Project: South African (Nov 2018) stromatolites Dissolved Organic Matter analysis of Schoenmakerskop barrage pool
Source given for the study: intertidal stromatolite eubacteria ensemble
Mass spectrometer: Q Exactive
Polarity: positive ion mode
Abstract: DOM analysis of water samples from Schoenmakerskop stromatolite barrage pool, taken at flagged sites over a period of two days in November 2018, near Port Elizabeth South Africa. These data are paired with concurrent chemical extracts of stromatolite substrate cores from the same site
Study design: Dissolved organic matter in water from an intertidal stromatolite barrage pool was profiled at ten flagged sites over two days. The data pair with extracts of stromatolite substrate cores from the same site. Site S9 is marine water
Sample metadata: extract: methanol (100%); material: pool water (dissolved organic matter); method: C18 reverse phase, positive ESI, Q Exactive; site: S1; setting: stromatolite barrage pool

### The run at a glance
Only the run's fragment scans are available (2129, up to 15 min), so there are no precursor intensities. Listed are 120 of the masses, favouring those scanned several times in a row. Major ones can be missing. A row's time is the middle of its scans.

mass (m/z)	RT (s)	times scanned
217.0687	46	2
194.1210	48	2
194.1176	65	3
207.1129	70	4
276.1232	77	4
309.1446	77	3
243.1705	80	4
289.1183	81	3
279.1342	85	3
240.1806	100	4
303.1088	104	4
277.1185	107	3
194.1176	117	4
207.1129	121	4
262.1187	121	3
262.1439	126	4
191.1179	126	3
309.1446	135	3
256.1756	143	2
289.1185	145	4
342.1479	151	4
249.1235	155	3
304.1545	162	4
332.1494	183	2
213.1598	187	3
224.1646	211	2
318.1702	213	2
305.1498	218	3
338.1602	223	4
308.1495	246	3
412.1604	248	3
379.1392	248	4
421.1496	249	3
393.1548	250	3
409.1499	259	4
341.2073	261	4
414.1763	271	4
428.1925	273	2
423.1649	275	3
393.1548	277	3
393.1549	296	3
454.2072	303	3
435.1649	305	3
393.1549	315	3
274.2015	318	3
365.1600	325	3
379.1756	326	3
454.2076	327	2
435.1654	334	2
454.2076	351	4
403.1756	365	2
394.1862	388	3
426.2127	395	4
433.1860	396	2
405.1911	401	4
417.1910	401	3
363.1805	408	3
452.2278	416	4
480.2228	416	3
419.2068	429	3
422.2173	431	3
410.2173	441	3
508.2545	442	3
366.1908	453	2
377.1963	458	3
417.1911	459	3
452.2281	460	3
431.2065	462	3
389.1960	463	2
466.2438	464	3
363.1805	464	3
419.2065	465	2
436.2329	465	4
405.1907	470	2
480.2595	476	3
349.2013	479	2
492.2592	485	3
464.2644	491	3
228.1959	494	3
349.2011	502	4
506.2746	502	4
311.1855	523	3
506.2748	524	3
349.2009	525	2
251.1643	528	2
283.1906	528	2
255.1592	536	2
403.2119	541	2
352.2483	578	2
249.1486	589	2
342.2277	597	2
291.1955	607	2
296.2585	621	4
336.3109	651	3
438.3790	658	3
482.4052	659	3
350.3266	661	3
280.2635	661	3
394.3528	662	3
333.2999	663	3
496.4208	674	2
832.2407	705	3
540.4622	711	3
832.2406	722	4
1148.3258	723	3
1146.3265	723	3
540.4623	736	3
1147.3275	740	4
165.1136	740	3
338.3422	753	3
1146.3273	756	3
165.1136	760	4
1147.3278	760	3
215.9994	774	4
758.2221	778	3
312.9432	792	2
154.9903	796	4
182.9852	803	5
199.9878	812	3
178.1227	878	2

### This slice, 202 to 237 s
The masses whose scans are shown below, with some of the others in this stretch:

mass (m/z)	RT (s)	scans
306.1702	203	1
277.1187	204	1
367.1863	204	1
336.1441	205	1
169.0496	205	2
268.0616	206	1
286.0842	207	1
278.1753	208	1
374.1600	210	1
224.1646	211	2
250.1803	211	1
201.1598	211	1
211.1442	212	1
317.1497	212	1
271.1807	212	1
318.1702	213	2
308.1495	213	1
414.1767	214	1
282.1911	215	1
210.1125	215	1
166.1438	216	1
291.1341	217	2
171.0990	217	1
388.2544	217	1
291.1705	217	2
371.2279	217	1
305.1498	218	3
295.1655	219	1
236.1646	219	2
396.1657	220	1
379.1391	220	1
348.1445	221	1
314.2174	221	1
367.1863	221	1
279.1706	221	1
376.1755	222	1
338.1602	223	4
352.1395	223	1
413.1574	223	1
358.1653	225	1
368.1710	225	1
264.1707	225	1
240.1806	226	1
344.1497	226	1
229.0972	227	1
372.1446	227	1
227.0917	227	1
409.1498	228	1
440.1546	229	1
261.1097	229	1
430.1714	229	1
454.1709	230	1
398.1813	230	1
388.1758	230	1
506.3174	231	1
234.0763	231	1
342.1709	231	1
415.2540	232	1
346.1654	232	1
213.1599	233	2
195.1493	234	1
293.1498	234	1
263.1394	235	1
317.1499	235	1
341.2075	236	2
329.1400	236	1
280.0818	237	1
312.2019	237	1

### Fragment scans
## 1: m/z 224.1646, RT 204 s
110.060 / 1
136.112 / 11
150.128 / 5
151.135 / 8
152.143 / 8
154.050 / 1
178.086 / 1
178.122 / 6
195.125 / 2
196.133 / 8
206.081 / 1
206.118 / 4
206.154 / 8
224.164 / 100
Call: Ion C13H22NO2+, likely [M+H]+ of C13H21NO2; structure open.
Assigned peaks:
110.060 C6H8NO+
136.112 C9H14N+ loss of C4H8O2
150.128 C10H16N+ loss of C3H6O2
152.143 C10H18N+ loss of C3H4O2
178.122 C11H16NO+ loss of C2H6O
195.125 C11H17NO2+•
196.133 C11H18NO2+ loss of C2H4
206.154 C13H20NO+ loss of H2O
224.164 C13H22NO2+ precursor

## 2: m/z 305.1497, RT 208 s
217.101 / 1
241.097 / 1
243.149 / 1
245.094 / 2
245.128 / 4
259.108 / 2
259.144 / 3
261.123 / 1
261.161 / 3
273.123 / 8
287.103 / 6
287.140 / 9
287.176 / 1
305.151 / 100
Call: The ion is C16H21N2O4+.
Assigned peaks:
241.097 C14H13N2O2+
243.149 C15H19N2O+ loss of CH2O3
245.128 C14H17N2O2+ loss of C2H4O2
259.108 C14H15N2O3+ loss of C2H6O
259.144 C15H19N2O2+ loss of CH2O2
261.123 C14H17N2O3+ loss of C2H4O
273.123 C15H17N2O3+ loss of CH4O
287.140 C16H19N2O3+ loss of H2O
305.151 C16H21N2O4+ precursor

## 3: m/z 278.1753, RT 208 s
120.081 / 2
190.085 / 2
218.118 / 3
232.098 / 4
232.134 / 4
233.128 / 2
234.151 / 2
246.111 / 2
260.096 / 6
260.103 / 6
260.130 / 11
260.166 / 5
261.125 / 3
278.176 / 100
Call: Best ion formula, uncertain: C16H24NO3+.

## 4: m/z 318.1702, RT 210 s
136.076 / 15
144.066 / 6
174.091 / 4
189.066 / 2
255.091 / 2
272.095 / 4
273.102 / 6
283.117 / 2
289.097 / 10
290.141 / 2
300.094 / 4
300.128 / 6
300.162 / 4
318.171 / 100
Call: Best ion formula, uncertain: C18H24NO4+. This scan alone may not settle the call.

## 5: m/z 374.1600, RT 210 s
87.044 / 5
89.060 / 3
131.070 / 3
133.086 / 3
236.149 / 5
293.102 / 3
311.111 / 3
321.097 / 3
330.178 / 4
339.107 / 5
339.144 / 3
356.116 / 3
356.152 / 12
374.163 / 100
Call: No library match. No confident formula. Fragments with one fitting formula: 133.086 C6H13O3+, 131.070 C6H11O3+, 89.060 C4H9O2+, 87.044 C4H7O2+.

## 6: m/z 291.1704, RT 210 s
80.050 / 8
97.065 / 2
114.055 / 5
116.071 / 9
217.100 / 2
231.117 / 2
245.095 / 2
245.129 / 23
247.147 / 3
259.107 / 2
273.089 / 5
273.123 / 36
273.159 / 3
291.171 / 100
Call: Ion C16H23N2O3+, likely [M+H]+ of C16H22N2O3; structure open.
Assigned peaks:
80.050 C5H6N+
97.065 C6H9O+
114.055 C5H8NO2+
116.071 C5H10NO2+
245.129 C14H17N2O2+ loss of C2H6O
273.159 C16H21N2O2+ loss of H2O
291.171 C16H23N2O3+ precursor

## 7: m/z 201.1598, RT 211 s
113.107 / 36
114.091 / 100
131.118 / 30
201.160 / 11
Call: Ion C10H21N2O2+, likely [M+H]+ of C10H20N2O2; structure open.
Assigned peaks:
113.107 C6H13N2+ loss of C4H8O2
114.091 C6H12NO+ loss of C4H9NO
131.118 C6H15N2O+ loss of C4H6O
201.160 C10H21N2O2+ precursor

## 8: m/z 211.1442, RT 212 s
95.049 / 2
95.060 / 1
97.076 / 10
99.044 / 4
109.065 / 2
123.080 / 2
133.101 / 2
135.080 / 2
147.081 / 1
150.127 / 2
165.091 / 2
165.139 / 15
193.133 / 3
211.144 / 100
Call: Ion C11H19N2O2+, likely [M+H]+ of C11H18N2O2; structure open.
Assigned peaks:
95.049 C6H7O+
95.060 C5H7N2+
97.076 C5H9N2+
99.044 C5H7O2+
109.065 C7H9O+
123.080 C8H11O+ loss of C3H8N2O
133.101 C10H13+ loss of CH6N2O2
135.080 C9H11O+ loss of C2H8N2O
147.081 C10H11O+
150.127 C10H16N+ loss of CH3NO2
165.091 C10H13O2+ loss of CH6N2
165.139 C10H17N2+ loss of CH2O2
193.133 C11H17N2O+ loss of H2O
211.144 C11H19N2O2+ precursor

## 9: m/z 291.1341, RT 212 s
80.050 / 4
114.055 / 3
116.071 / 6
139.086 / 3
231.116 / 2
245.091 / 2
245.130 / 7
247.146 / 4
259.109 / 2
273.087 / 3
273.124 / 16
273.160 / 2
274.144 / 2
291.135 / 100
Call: The ion is C15H19N2O4+.
Assigned peaks:
80.050 C5H6N+
114.055 C5H8NO2+
116.071 C5H10NO2+
139.086 C7H11N2O+
245.091 C13H13N2O3+ loss of C2H6O
259.109 C14H15N2O3+ loss of CH4O
273.124 C15H17N2O3+ loss of H2O
291.135 C15H19N2O4+ precursor

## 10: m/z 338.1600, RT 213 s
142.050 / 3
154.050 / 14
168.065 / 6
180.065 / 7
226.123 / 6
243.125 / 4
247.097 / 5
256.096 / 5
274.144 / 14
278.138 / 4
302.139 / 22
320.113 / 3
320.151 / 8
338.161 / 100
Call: Ion C17H24NO6+, likely [M+H]+ of C17H23NO6; structure open.
Assigned peaks:
142.050 C6H8NO3+
154.050 C7H8NO3+
168.065 C8H10NO3+
180.065 C9H10NO3+
226.123 C15H16NO+
243.125 C15H17NO2+•
247.097 C14H15O4+ loss of C3H9NO2
256.096 C15H14NO3+
274.144 C16H20NO3+ loss of CH2O2 + H2O
278.138 C15H20NO4+ loss of C2H4O2
302.139 C17H20NO4+ loss of 2 H2O
338.161 C17H24NO6+ precursor

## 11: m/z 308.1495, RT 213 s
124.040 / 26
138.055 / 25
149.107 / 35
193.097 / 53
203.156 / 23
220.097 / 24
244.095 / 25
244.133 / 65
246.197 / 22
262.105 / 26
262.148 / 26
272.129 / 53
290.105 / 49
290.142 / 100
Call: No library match. No confident formula. Mass differences fit 2 H2O to 272.129, CH2O2 + H2O to 244.133. Fragments with one fitting formula: 149.107 C9H13N2+, 138.055 C7H8NO2+, 124.040 C6H6NO2+.

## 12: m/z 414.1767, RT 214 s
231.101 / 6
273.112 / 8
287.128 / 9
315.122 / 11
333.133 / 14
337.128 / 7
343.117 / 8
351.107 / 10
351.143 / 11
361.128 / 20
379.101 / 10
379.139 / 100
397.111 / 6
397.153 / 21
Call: Ion C19H28NO9+, likely [M+NH4]+ of C19H24O9; structure open.
Assigned peaks:
231.101 C14H15O3+
273.112 C16H17O4+
287.128 C17H19O4+
315.122 C18H19O5+
333.133 C18H21O6+
337.128 C17H21O7+ loss of C2H7NO2
343.117 C19H19O6+
351.107 C17H19O8+
351.143 C18H23O7+ loss of CH5NO2
361.128 C19H21O7+ loss of 2 H2O + NH3
379.139 C19H23O8+ loss of H2O + NH3

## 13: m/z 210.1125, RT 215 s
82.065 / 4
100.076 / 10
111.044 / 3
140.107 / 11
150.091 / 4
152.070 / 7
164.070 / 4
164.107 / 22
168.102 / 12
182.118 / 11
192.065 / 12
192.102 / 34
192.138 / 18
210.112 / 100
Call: Ion C11H16NO3+, likely [M+H]+ of C11H15NO3; structure open.
Assigned peaks:
82.065 C5H8N+
100.076 C5H10NO+
111.044 C6H7O2+ loss of C5H9NO
140.107 C8H14NO+ loss of C3H2O2
150.091 C9H12NO+ loss of C2H4O2
152.070 C8H10NO2+ loss of C3H6O
164.070 C9H10NO2+ loss of C2H6O
164.107 C10H14NO+ loss of CH2O2
168.102 C9H14NO2+ loss of C2H2O
182.118 C10H16NO2+ loss of CO
192.102 C11H14NO2+ loss of H2O
210.112 C11H16NO3+ precursor

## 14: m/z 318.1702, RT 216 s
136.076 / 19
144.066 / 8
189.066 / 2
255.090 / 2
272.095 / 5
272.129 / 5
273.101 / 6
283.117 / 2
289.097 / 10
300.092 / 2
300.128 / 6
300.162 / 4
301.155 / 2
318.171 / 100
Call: Best ion formula, uncertain: C18H24NO4+. This scan alone may not settle the call.

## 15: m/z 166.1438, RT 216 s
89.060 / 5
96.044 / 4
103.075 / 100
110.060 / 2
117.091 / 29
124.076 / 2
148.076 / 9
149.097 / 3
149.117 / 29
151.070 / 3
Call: Ion C7H20NO3+, likely [M+NH4]+ of C7H16O3; structure open.
Possible structures for C7H16O3 [M+NH4]+ (probability):
1-ethoxy-2-(2-methoxyethoxy)ethane, CCOCCOCCOC: 7%
1-ethoxy-2,3-dimethoxypropane, CCOCC(COC)OC: 3%
not listed: 90%
Assigned peaks:
89.060 C4H9O2+
103.075 C5H11O2+
117.091 C6H13O2+
149.117 C7H17O3+ loss of NH3

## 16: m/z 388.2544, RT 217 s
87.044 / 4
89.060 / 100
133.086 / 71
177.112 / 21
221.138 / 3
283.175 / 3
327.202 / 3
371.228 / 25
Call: Octaethylene glycol, OCCOCCOCCOCCOCCOCCOCCOCCO; C16H34O9, [M+NH4]+. No standard was run. Class: Organooxygen compounds.
Possible structures for C16H34O9 [M+NH4]+ (probability):
Octaethylene glycol, OCCOCCOCCOCCOCCOCCOCCOCCO: 91%
not listed: 9%
Assigned peaks:
89.060 C4H9O2+ from *CCOCCO
133.086 C6H13O3+ from *CCOCCOCCO
177.112 C8H17O4+ from *CCOCCOCCOCCO
371.228 C16H35O9+ loss of NH3

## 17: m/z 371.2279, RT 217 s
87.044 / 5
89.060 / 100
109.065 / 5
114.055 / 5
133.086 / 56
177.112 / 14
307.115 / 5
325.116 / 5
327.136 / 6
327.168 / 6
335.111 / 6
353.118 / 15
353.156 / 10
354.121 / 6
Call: Comes out with scan 16, and the two masses fit one molecule, C16H34O9, as [M+NH4]+ there and [M+H]+ here. That would make the ion C16H35O9+.
Assigned peaks:
87.044 C4H7O2+
89.060 C4H9O2+
109.065 C7H9O+
133.086 C6H13O3+
177.112 C8H17O4+

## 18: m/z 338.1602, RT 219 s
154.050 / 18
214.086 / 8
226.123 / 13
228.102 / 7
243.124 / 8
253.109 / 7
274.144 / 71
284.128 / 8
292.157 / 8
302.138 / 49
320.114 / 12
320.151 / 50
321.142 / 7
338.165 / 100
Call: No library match. No confident formula. Mass differences fit 2 H2O to 302.138, 3 H2O to 284.128, CH2O2 + H2O to 274.144. Fragments with one fitting formula: 154.050 C7H8NO3+.

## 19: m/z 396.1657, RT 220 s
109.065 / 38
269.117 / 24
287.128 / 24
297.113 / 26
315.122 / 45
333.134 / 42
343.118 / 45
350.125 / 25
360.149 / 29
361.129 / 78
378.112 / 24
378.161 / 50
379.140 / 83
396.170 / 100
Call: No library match. No confident formula. Mass differences fit H2O + NH3 to 361.129. Fragments with one fitting formula: 109.065 C7H9O+.

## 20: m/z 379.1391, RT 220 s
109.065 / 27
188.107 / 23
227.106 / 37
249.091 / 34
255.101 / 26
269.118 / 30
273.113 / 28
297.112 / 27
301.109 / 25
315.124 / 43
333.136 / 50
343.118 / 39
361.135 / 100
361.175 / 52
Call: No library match. No confident formula. Mass differences fit 2 H2O to 343.118. Fragments with one fitting formula: 109.065 C7H9O+.

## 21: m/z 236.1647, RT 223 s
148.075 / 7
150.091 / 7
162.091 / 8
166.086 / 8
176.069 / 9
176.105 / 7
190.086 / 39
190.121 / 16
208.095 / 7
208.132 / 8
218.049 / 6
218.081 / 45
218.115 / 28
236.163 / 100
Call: Ion C14H22NO2+, likely [M+H]+ of C14H21NO2; structure open.

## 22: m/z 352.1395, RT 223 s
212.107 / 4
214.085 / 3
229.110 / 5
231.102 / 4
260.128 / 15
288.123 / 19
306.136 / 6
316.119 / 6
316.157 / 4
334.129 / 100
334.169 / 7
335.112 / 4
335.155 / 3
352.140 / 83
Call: The ion is C17H22NO7+.
Assigned peaks:
260.128 C15H18NO3+ loss of C2H4O4
288.123 C16H18NO4+ loss of CH2O2 + H2O
334.129 C17H20NO6+ loss of H2O
335.112 C17H19O7+ loss of NH3
352.140 C17H22NO7+ precursor

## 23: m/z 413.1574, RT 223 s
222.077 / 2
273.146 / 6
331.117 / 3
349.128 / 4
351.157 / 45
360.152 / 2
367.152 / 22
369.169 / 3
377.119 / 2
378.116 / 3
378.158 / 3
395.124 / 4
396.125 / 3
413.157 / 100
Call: Ion C21H26NaO7+, likely [M+Na]+ of C21H26O7; structure open.
Assigned peaks:
273.146 C15H22NaO3+
331.117 C18H19O6+ loss of C3H7NaO
349.128 C18H21O7+ loss of C3H5Na
351.157 C20H24NaO4+ loss of CH2O3
367.152 C20H24NaO5+ loss of CH2O2
413.157 C21H26NaO7+ precursor

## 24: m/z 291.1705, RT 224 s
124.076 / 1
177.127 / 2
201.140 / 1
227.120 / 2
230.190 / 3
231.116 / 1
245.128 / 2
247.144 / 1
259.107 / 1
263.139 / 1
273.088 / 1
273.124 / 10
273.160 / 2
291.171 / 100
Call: Best ion formula, uncertain: C16H23N2O3+. Another ion of the same compound would help confirm this.

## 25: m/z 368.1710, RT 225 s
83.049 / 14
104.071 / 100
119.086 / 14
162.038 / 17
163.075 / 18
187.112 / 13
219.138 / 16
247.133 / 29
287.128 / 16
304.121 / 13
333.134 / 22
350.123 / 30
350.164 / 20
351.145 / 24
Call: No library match. No confident formula. Mass differences fit NH3 to 351.145, H2O + NH3 to 333.134. Fragments with one fitting formula: 119.086 C9H11+, 104.071 C4H10NO2+, 83.049 C5H7O+.

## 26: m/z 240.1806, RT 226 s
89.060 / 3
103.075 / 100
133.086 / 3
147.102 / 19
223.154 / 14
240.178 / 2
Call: Tetraglyme, COCCOCCOCCOCCOC; C10H22O5, [M+NH4]+. No standard was run. Class: Organooxygen compounds.
Possible structures for C10H22O5 [M+NH4]+ (probability):
Tetraglyme, COCCOCCOCCOCCOC: 97%
not listed: 3%
Assigned peaks:
103.075 C5H11O2+ from *CCOCCOC
147.102 C7H15O3+ from *CCOCCOCCOC
223.154 C10H23O5+ loss of NH3
240.178 C10H26NO5+ precursor

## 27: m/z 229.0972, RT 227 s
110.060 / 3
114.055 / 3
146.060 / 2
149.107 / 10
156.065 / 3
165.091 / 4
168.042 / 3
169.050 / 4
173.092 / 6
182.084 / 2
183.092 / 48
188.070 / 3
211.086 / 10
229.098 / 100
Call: Ion C13H13N2O2+, likely [M+H]+ of C13H12N2O2; structure open.
Assigned peaks:
110.060 C6H8NO+
114.055 C5H8NO2+
146.060 C9H8NO+ loss of C4H5NO
183.092 C12H11N2+ loss of CH2O2
188.070 C11H10NO2+ loss of C2H3N
211.086 C13H11N2O+ loss of H2O
229.098 C13H13N2O2+ precursor

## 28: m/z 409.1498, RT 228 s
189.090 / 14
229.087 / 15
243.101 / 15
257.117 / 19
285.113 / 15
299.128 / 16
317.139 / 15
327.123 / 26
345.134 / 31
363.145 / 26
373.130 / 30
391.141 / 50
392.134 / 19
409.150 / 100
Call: Ion C20H25O9+, likely [M+H]+ of C20H24O9; structure open.
Possible structures for C20H24O9 [M+H]+ (probability):
Eurycomanone, C=C1C(O)C2(O)OCC34C(CC5C(C)=CC(=O)C(O)C5(C)C23)OC(=O)C(O)C14O: 44%
CC1=CC(=O)C(O)C2(C)C1CC1OC(=O)C(O)C3(O)C(C)C4(O)C(=O)OCC13C42: 12%
CC1C(=O)OC2C(O)C34C5CC(C(C)(C)C)C36CC(=O)OC6OC4(C(=O)O5)C12O: 5%
not listed: 39%
Assigned peaks:
189.090 C12H13O2+
229.087 C14H13O3+
243.101 C15H15O3+
257.117 C16H17O3+
285.113 C17H17O4+
299.128 C18H19O4+
317.139 C18H21O5+ loss of C2H4O4
327.123 C19H19O5+
345.134 C19H21O6+ loss of CH2O2 + H2O
363.145 C19H23O7+ loss of CH2O2
409.150 C20H25O9+ precursor

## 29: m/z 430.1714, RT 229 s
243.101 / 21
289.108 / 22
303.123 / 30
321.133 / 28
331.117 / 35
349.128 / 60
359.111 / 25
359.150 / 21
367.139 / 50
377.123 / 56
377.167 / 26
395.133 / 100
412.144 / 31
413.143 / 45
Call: The ion is C19H28NO10+.
Assigned peaks:
289.108 C16H17O5+
303.123 C17H19O5+
321.133 C17H21O6+
331.117 C18H19O6+
349.128 C18H21O7+
359.111 C19H19O7+
367.139 C18H23O8+ loss of CH5NO2
377.123 C19H21O8+ loss of 2 H2O + NH3
377.167 C16H27NO9+•
395.133 C19H23O9+ loss of H2O + NH3
413.143 C19H25O10+ loss of NH3

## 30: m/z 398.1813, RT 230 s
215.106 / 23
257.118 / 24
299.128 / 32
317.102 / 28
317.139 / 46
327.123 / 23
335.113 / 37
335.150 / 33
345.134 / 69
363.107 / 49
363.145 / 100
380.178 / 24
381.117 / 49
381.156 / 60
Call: Ion C19H28NO8+, likely [M+NH4]+ of C19H24O8; structure open.
Assigned peaks:
215.106 C14H15O2+
257.118 C16H17O3+
299.128 C18H19O4+
317.102 C17H17O6+
317.139 C18H21O5+
327.123 C19H19O5+
335.113 C17H19O7+
335.150 C18H23O6+ loss of CH5NO2
345.134 C19H21O6+ loss of 2 H2O + NH3
363.145 C19H23O7+ loss of H2O + NH3

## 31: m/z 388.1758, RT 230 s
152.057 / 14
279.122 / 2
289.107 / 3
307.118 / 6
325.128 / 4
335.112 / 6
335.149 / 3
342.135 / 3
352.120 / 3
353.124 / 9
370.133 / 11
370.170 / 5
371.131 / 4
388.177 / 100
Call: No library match. No confident formula.

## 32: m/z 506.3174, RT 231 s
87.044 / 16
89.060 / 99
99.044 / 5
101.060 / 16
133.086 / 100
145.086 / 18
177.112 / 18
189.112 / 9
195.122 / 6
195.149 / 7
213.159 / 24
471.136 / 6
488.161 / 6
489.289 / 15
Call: Ion C21H48NO12+, likely [M+NH4]+ of C21H44O12; structure open.
Possible structures for C21H44O12 [M+NH4]+ (probability):
OCCOCCOCCOCCOCCOCC(O)COCCOCCOCCOCCO (in silico): 6%
OCCOCCOCCOCCOCCOCCOCC(O)COCCOCCOCCO (in silico): 6%
not listed: 88%
Assigned peaks:
87.044 C4H7O2+
89.060 C4H9O2+
99.044 C5H7O2+
101.060 C5H9O2+
133.086 C6H13O3+
145.086 C7H13O3+
177.112 C8H17O4+
189.112 C9H17O4+
195.122 C8H19O5+
489.289 C21H45O12+ loss of NH3

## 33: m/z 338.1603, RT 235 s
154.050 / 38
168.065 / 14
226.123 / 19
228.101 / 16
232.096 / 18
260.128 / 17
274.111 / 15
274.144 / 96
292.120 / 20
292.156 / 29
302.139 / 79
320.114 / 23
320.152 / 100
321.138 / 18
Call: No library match. No confident formula. Mass differences fit 2 H2O to 302.139, CH2O2 + H2O to 274.144. Fragments with one fitting formula: 168.065 C8H10NO3+, 154.050 C7H8NO3+.

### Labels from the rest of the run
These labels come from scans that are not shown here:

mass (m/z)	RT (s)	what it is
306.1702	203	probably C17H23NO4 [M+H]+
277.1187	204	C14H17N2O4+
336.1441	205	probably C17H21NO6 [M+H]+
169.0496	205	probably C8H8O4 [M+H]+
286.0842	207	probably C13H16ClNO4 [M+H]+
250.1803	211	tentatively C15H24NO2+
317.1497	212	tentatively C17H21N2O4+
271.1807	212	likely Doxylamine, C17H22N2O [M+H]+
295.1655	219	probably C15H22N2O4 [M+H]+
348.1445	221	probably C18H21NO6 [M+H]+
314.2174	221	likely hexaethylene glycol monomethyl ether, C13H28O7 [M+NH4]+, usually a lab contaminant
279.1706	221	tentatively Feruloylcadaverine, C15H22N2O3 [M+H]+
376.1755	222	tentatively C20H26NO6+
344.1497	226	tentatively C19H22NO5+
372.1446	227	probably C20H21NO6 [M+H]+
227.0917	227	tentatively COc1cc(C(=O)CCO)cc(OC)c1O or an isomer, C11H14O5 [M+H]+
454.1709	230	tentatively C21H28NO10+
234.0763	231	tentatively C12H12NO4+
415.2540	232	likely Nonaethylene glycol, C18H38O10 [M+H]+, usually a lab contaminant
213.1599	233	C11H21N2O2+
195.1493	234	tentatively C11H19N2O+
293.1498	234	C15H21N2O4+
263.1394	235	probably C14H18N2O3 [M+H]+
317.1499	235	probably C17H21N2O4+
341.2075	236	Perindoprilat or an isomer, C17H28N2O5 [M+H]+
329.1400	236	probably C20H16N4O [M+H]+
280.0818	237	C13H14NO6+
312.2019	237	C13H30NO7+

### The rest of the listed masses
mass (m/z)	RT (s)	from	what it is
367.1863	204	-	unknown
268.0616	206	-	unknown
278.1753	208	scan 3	tentatively C16H24NO3+
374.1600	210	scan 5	unknown
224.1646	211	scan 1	probably C13H21NO2 [M+H]+
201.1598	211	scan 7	probably C10H20N2O2 [M+H]+
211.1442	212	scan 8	probably C11H18N2O2 [M+H]+
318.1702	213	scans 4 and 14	tentatively C18H24NO4+
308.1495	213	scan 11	unknown
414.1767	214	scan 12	probably C19H24O9 [M+NH4]+
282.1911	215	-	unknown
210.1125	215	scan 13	probably C11H15NO3 [M+H]+
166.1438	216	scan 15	probably C7H16O3 [M+NH4]+
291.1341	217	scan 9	C15H19N2O4+
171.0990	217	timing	probably [M+Na]+ of the molecule that gives 166.1438 (C7H16O3)
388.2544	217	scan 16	Octaethylene glycol, C16H34O9 [M+NH4]+, usually a lab contaminant
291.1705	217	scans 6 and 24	probably C16H22N2O3 [M+H]+
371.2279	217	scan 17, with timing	probably [M+H]+ of the molecule that gives 388.2544 (Octaethylene glycol), usually a lab contaminant
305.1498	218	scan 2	C16H21N2O4+
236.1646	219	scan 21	probably C14H21NO2 [M+H]+
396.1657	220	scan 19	unknown
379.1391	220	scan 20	unknown
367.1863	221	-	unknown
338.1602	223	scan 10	probably C17H23NO6 [M+H]+
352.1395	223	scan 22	C17H22NO7+
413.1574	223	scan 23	probably C21H26O7 [M+Na]+
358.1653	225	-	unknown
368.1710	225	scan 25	unknown
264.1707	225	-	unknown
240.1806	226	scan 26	Tetraglyme, C10H22O5 [M+NH4]+, usually a lab contaminant
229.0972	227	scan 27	probably C13H12N2O2 [M+H]+
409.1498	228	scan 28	probably C20H24O9 [M+H]+
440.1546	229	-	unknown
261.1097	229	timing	probably [M+K]+ of the molecule that gives 240.1806 (Tetraglyme), usually a lab contaminant
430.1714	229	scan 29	C19H28NO10+
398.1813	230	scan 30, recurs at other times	probably C19H24O8 [M+NH4]+ (perhaps background, or a peak's tail)
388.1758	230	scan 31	unknown
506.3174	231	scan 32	probably C21H44O12 [M+NH4]+
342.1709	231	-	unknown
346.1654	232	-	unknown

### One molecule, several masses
- At 216 s, 2 masses probably come from one molecule, C7H16O3: 166.1438 [M+NH4]+ and 171.0990 [M+Na]+.
- At 217 s, 2 masses probably come from one molecule, Octaethylene glycol (C16H34O9), usually a lab contaminant: 388.2544 [M+NH4]+ and 371.2279 [M+H]+.
- At 226 s, 2 masses probably come from one molecule, Tetraglyme (C10H22O5), usually a lab contaminant: 240.1806 [M+NH4]+ and 261.1097 [M+K]+.